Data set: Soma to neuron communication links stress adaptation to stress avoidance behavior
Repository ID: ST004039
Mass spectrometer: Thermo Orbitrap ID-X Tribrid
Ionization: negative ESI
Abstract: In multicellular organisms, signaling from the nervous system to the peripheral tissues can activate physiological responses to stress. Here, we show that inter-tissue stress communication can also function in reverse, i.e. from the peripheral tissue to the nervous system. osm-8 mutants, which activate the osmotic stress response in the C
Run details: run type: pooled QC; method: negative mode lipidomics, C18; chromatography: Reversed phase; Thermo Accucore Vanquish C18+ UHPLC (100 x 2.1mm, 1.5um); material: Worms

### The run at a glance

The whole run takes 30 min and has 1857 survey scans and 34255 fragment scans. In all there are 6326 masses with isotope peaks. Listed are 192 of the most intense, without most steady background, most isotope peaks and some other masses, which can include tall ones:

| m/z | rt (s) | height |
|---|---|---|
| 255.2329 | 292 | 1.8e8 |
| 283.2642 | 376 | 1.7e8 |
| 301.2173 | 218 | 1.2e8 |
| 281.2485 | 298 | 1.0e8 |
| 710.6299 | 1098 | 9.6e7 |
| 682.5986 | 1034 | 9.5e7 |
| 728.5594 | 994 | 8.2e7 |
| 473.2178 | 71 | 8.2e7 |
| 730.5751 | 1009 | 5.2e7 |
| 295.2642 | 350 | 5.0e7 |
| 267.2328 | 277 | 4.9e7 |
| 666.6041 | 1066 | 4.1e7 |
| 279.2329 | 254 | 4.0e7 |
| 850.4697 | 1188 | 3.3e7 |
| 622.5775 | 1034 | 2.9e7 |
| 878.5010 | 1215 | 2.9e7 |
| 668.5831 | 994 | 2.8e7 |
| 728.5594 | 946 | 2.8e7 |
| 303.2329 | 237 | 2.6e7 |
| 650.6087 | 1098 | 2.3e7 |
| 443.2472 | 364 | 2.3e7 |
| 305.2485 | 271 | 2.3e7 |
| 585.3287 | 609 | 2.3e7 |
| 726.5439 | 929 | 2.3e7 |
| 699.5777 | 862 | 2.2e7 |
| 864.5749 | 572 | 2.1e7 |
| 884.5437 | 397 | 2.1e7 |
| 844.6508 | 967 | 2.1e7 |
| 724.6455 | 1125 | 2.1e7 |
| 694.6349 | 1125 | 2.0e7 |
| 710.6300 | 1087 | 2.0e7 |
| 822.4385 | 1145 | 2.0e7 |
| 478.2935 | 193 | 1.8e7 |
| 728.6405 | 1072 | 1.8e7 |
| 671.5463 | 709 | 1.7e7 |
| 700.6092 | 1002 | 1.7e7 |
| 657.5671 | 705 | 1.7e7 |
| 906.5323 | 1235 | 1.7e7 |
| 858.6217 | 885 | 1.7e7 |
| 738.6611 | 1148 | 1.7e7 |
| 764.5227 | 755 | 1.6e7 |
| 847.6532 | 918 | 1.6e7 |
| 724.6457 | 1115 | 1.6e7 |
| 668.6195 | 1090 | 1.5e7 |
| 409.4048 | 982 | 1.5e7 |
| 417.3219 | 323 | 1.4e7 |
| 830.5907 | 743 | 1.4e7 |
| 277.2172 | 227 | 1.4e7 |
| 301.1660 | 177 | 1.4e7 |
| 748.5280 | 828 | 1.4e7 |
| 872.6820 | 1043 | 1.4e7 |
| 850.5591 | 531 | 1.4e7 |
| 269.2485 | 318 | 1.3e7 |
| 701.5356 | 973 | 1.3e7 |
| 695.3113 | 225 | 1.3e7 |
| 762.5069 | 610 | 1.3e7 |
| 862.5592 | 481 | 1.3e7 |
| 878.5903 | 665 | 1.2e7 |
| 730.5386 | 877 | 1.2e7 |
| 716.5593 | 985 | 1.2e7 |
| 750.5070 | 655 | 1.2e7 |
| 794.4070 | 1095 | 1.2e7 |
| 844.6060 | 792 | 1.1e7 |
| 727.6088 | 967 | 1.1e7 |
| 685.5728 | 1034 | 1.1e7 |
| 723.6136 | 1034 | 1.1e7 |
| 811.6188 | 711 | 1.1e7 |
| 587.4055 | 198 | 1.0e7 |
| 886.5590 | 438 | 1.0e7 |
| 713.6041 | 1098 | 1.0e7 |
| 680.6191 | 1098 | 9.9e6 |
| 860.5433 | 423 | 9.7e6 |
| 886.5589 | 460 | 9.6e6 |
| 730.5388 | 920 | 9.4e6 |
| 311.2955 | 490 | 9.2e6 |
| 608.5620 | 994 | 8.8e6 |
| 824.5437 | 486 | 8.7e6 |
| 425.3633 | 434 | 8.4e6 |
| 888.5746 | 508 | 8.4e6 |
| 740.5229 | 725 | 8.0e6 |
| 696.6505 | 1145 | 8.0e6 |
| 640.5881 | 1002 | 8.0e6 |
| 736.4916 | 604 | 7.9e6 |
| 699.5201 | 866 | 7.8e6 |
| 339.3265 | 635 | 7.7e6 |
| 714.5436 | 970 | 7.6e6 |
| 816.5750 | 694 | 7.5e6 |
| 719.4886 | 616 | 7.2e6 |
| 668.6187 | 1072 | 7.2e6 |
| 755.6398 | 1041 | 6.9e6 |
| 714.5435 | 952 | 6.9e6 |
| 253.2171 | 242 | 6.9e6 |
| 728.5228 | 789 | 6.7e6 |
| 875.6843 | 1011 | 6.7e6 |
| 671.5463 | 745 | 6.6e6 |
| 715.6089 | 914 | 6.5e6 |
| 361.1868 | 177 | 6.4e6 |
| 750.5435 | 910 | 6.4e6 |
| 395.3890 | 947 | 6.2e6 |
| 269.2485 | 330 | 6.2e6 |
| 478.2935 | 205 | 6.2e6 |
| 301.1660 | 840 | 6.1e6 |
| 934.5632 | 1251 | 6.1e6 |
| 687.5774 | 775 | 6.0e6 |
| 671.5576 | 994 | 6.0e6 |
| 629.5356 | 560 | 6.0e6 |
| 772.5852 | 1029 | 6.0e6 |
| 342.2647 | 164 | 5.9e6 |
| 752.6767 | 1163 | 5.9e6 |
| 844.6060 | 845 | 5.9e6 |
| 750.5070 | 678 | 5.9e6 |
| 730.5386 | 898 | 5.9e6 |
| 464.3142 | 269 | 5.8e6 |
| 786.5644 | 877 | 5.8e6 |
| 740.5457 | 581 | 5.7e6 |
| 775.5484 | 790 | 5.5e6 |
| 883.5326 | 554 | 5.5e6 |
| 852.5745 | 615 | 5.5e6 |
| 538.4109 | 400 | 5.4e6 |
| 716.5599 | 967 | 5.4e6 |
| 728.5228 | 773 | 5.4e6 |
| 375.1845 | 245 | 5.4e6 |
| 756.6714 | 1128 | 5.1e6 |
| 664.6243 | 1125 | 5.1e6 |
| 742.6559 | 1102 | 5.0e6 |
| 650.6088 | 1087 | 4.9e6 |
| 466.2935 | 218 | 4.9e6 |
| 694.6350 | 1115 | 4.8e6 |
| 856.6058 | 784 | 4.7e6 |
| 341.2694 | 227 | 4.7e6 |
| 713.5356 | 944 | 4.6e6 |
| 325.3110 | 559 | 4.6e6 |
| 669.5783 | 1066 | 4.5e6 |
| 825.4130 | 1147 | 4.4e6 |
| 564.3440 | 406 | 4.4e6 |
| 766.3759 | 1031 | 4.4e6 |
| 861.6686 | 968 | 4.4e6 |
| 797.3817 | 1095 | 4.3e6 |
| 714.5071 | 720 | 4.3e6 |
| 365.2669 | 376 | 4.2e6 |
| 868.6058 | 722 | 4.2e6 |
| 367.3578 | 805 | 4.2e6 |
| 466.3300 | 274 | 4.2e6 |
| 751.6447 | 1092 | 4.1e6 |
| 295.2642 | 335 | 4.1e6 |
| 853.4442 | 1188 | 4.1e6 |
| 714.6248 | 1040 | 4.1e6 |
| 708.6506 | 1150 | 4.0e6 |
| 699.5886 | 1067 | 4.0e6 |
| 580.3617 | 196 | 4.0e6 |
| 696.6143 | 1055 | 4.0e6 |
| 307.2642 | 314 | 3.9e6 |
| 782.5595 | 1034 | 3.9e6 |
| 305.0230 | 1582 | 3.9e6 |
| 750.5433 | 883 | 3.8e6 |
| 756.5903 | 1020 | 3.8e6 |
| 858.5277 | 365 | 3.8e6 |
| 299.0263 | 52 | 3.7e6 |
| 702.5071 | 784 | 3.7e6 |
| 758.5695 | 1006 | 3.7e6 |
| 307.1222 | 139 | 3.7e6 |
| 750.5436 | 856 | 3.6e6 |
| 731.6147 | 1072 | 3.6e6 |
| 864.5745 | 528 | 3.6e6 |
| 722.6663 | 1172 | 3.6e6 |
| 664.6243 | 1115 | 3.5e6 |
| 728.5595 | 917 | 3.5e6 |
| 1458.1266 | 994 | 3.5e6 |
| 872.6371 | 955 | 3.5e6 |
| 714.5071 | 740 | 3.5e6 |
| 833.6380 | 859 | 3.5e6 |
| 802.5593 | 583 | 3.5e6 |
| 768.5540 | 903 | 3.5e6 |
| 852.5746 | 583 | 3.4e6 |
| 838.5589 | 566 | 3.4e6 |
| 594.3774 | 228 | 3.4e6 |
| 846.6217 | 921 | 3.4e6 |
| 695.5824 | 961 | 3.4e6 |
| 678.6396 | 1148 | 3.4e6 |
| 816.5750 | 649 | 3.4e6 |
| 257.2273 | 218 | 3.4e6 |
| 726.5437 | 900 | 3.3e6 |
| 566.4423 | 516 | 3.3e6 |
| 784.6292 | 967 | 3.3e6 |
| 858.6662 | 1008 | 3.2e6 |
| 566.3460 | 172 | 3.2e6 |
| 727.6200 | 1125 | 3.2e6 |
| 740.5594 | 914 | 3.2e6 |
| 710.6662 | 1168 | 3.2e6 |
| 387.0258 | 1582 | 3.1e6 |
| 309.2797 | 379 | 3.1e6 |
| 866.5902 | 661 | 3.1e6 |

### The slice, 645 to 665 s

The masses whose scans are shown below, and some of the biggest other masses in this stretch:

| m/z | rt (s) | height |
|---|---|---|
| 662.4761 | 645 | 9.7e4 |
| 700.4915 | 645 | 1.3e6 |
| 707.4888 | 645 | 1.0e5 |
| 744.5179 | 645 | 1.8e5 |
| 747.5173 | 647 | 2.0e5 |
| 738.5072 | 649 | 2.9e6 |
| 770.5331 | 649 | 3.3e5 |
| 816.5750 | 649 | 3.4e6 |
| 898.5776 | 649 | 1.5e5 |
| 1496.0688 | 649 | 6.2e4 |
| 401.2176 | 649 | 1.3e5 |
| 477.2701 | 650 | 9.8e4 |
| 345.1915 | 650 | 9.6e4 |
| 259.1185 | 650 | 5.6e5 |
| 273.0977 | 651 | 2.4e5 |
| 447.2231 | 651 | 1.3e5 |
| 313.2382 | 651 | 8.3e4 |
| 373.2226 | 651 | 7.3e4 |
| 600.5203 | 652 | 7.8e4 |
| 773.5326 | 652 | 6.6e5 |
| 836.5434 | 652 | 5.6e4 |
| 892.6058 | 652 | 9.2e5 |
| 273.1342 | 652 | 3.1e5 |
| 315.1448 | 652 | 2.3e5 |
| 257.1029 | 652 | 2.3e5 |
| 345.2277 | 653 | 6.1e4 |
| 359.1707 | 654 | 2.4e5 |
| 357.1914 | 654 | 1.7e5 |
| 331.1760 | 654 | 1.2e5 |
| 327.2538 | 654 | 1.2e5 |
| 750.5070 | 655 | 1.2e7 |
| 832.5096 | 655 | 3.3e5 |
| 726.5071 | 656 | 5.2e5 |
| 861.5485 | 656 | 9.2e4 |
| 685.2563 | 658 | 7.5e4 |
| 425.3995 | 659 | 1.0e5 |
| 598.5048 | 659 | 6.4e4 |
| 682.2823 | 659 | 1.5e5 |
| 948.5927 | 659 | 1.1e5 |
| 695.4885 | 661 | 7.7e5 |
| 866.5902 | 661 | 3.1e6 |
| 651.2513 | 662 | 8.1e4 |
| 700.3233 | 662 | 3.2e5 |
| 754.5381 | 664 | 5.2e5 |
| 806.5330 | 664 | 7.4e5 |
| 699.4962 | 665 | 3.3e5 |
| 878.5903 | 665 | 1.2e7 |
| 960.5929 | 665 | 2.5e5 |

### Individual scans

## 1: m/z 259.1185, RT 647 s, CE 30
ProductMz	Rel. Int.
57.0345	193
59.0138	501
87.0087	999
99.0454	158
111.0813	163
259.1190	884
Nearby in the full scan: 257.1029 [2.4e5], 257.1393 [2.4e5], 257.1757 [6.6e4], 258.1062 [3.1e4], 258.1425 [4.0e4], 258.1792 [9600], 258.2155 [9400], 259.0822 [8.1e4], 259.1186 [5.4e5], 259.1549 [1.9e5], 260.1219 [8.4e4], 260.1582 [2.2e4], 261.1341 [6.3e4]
Composition C12H19O6-; not identified further. Estimated probability 1.00.
Peaks:
  57.0345: C3H5O-
  59.0138: C2H3O2-
  87.0087: C3H3O3- (C9H16O3 lost)
  99.0454: C5H7O2- (C7H12O4 lost)
  111.0813: C7H11O- (C5H8O5 lost)
  259.1190: C12H19O6- (precursor)

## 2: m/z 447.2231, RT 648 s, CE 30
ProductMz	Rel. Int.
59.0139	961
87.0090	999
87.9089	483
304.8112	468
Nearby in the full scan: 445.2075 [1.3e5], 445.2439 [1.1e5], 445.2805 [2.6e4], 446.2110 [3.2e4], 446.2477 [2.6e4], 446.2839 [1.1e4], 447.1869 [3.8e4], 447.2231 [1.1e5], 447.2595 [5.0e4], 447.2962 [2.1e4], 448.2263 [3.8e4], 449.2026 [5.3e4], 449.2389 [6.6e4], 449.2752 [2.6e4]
Composition C21H35O10-; not identified further. Estimated probability 0.95.
Peaks:
  59.0139: C2H3O2-
  87.0090: C3H3O3-

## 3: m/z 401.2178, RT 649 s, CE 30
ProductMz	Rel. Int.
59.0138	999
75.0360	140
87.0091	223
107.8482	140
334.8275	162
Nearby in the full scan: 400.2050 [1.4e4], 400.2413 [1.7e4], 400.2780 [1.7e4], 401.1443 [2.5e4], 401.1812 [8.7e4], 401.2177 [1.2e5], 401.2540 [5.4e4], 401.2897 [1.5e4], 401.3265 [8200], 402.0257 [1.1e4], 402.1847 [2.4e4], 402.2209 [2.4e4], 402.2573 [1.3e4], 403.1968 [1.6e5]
Composition C20H33O8-; not identified further. Estimated probability 0.96.
Peaks:
  59.0138: C2H3O2-
  87.0091: C3H3O3-

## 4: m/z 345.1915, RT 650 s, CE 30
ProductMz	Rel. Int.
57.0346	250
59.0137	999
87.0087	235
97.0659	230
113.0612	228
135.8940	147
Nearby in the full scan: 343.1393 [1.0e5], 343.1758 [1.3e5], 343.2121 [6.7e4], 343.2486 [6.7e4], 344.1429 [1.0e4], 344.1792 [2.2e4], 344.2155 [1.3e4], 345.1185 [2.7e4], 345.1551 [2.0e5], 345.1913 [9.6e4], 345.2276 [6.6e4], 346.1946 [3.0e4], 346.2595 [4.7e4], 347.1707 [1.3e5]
Composition C17H29O7-; not identified further. Estimated probability 0.98.
Peaks:
  57.0346: C3H5O-
  59.0137: C2H3O2-
  87.0087: C3H3O3-
  97.0659: C6H9O-
  113.0612: C6H9O2-

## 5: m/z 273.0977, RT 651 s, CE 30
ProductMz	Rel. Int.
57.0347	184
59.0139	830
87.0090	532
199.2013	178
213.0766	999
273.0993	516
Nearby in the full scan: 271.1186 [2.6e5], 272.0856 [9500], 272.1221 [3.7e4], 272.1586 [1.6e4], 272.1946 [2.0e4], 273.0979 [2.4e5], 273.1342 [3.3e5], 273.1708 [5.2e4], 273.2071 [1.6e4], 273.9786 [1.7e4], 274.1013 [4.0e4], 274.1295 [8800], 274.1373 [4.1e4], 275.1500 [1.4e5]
Composition C12H17O7-; not identified further. Estimated probability 0.99.
Peaks:
  57.0347: C3H5O-
  59.0139: C2H3O2-
  87.0090: C3H3O3- (C9H14O4 lost)
  213.0766: C10H13O5- (C2H4O2 lost)
  273.0993: C12H17O7- (precursor)

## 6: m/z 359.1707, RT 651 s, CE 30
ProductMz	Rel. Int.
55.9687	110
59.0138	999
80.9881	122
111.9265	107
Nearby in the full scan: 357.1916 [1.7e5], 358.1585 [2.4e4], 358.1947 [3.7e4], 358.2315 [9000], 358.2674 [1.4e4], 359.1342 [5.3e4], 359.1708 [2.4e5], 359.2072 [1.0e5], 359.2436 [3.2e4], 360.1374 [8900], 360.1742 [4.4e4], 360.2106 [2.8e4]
Composition C17H27O8-; not identified further. Estimated probability 0.94.
Peaks:
  59.0138: C2H3O2-

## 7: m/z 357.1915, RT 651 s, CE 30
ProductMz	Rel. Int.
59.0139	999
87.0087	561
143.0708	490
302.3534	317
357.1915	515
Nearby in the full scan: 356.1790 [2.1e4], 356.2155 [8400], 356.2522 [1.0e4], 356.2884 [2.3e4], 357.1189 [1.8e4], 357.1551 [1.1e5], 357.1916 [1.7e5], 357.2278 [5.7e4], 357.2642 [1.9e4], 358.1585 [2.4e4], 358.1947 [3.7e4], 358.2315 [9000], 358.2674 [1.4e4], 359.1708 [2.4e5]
Composition C18H29O7-; not identified further. Estimated probability 0.95.
Peaks:
  59.0139: C2H3O2-
  87.0087: C3H3O3-
  143.0708: C7H11O3-
  357.1915: C18H29O7- (precursor)

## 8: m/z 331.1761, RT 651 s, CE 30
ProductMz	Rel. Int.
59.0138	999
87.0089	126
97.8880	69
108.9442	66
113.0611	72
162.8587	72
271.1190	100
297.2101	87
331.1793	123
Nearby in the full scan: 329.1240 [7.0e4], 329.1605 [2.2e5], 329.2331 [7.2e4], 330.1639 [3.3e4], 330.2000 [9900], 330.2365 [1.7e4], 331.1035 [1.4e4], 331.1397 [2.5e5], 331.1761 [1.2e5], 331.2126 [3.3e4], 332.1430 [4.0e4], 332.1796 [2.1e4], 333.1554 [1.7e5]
Composition C16H27O7-; not identified further. Estimated probability 0.98.
Peaks:
  59.0138: C2H3O2-
  87.0089: C3H3O3-
  113.0611: C6H9O2-
  271.1190: C13H19O6- (C3H8O lost)
  331.1793: C16H27O7- (precursor)

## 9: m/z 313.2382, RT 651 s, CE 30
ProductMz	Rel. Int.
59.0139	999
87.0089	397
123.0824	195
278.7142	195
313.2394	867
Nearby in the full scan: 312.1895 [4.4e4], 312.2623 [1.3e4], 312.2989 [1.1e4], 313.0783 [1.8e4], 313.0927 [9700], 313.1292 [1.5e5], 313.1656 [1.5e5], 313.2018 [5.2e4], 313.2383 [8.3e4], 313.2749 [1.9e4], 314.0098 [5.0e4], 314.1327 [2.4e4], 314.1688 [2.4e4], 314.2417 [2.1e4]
Composition C18H33O4-; not identified further. Estimated probability 0.97.
Peaks:
  59.0139: C2H3O2-
  87.0089: C3H3O3-
  123.0824: C8H11O- (C10H22O3 lost)
  313.2394: C18H33O4- (precursor)

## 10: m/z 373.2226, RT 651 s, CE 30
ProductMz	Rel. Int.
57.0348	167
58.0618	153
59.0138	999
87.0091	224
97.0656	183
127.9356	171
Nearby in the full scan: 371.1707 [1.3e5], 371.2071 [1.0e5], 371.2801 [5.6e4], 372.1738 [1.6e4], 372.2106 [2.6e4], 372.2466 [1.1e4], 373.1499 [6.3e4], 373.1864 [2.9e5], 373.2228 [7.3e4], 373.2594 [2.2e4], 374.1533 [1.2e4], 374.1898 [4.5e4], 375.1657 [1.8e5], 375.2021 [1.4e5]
Composition C19H33O7-; not identified further. Estimated probability 0.97.
Peaks:
  57.0348: C3H5O-
  59.0138: C2H3O2-
  87.0091: C3H3O3-
  97.0656: C6H9O-

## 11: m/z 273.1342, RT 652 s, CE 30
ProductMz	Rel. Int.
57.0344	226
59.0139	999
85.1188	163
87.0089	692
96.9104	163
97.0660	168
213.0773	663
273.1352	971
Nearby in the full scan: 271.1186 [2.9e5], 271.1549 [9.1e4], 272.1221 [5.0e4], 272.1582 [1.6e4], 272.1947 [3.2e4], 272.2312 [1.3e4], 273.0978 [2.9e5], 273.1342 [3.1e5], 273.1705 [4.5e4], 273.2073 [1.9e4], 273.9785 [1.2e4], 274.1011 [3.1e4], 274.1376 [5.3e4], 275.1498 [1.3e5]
Composition C13H21O6-; not identified further. Estimated probability 1.00.
Peaks:
  57.0344: C3H5O-
  59.0139: C2H3O2-
  87.0089: C3H3O3- (C10H18O3 lost)
  97.0660: C6H9O- (C7H12O5 lost)
  213.0773: C10H13O5- (C3H8O lost)
  273.1352: C13H21O6- (precursor)

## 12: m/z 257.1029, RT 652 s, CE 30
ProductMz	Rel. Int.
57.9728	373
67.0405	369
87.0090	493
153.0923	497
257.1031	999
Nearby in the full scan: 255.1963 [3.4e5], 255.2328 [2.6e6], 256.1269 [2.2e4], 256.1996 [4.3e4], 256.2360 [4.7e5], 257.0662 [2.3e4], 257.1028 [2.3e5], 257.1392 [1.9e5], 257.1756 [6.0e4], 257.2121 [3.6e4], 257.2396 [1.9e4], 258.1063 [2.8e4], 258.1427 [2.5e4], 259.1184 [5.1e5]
Composition C12H17O6-; not identified further. Estimated probability 0.93.
Peaks:
  87.0090: C3H3O3- (C9H14O3 lost)
  153.0923: C9H13O2- (C3H4O4 lost)
  257.1031: C12H17O6- (precursor)

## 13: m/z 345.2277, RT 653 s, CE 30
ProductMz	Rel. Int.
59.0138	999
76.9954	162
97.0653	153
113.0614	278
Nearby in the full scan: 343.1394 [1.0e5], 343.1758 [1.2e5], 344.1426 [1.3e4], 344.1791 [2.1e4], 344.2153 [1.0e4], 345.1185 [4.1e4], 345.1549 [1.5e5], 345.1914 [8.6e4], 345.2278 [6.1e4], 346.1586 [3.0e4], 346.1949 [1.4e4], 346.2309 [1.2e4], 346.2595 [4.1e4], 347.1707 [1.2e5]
Composition C18H33O6-; not identified further. Estimated probability 0.97.
Peaks:
  59.0138: C2H3O2-
  97.0653: C6H9O-
  113.0614: C6H9O2-

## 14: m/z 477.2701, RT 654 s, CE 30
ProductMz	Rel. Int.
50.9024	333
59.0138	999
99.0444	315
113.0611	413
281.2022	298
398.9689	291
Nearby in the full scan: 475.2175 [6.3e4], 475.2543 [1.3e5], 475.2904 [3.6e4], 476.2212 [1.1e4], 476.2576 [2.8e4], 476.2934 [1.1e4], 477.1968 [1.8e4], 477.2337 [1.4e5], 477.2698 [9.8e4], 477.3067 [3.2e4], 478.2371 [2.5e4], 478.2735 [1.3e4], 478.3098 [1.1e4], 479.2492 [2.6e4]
Tentative composition C23H41O10-. Another ion of the same compound would help confirm this. Estimated probability 0.74. The spectrum may be mixed.
Peaks:
  59.0138: C2H3O2-
  99.0444: C5H7O2-
  113.0611: C6H9O2-

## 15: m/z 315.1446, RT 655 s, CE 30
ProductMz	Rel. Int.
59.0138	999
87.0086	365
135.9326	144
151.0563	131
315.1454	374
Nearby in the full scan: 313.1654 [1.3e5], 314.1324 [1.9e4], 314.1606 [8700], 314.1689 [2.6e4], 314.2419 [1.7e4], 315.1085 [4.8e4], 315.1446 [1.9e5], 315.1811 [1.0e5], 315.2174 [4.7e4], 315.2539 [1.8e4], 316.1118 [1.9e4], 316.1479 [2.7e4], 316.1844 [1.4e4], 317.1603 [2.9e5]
Tentative composition C15H23O7-. Estimated probability 0.64. The spectrum may be mixed.
Peaks:
  59.0138: C2H3O2-
  87.0086: C3H3O3-
  151.0563: C12H7-
  315.1454: C15H23O7- (precursor)

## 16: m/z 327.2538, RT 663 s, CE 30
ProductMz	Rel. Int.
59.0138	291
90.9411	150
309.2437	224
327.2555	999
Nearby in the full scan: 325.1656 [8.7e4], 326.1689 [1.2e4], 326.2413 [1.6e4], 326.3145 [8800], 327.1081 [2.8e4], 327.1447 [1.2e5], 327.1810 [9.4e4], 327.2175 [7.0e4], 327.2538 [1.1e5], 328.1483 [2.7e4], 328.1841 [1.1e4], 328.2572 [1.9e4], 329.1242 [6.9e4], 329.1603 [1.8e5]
Composition C19H35O4-; not identified further. Estimated probability 0.99.
Peaks:
  59.0138: C2H3O2-
  309.2437: C19H33O3- (H2O lost)
  327.2555: C19H35O4- (precursor)

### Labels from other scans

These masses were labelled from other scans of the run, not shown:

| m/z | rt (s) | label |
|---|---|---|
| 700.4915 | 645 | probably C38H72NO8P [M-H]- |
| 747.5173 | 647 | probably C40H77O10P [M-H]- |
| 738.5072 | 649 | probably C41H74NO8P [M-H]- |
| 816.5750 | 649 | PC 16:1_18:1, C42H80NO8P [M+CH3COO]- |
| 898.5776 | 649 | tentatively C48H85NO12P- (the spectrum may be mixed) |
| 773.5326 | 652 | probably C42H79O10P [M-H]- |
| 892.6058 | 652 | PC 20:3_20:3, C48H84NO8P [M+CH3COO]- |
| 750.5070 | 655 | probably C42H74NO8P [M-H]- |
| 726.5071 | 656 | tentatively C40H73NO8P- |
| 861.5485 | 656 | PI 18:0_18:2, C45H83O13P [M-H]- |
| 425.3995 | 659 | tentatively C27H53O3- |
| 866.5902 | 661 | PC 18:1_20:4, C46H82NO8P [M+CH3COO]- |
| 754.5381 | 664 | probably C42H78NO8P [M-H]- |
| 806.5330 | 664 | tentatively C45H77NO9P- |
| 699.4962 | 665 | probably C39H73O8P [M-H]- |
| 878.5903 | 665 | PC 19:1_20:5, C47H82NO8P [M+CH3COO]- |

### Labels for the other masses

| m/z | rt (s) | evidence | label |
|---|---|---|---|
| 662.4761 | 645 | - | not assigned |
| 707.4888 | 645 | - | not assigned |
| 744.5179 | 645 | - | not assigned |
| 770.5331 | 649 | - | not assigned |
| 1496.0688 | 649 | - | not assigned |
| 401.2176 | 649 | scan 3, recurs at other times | C20H33O8- (perhaps background, or a peak's tail) |
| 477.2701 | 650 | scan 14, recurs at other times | tentatively C23H41O10- (the spectrum may be mixed) (perhaps background, or a peak's tail) |
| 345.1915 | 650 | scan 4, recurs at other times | C17H29O7- (perhaps background, or a peak's tail) |
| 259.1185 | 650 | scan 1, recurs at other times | C12H19O6- (perhaps background, or a peak's tail) |
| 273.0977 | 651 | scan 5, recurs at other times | C12H17O7- (perhaps background, or a peak's tail) |
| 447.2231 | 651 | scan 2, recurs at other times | C21H35O10- (perhaps background, or a peak's tail) |
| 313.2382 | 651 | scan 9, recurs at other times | C18H33O4- (perhaps background, or a peak's tail) |
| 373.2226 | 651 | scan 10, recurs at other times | C19H33O7- (perhaps background, or a peak's tail) |
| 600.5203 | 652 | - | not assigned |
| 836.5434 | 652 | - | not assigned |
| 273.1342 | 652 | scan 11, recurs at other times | C13H21O6- (perhaps background, or a peak's tail) |
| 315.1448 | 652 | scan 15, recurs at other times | tentatively C15H23O7- (the spectrum may be mixed) (perhaps background, or a peak's tail) |
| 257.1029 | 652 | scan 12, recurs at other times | C12H17O6- (perhaps background, or a peak's tail) |
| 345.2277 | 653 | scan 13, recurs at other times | C18H33O6- (perhaps background, or a peak's tail) |
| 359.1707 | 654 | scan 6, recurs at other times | C17H27O8- (perhaps background, or a peak's tail) |
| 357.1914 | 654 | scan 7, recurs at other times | C18H29O7- (perhaps background, or a peak's tail) |
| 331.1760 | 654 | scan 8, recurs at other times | C16H27O7- (perhaps background, or a peak's tail) |
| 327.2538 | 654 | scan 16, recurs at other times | C19H35O4- (perhaps background, or a peak's tail) |
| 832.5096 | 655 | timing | probably [M-H+CH3COONa]- of the molecule that gives 750.5070 (C42H74NO8P) |
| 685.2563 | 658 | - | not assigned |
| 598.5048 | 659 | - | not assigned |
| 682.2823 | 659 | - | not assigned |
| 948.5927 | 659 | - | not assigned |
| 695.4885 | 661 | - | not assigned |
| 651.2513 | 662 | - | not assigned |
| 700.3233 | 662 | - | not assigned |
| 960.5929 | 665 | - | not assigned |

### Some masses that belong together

- At 655 s, 2 masses probably come from one molecule, C42H74NO8P: 750.5070 [M-H]- and 832.5096 [M-H+CH3COONa]-.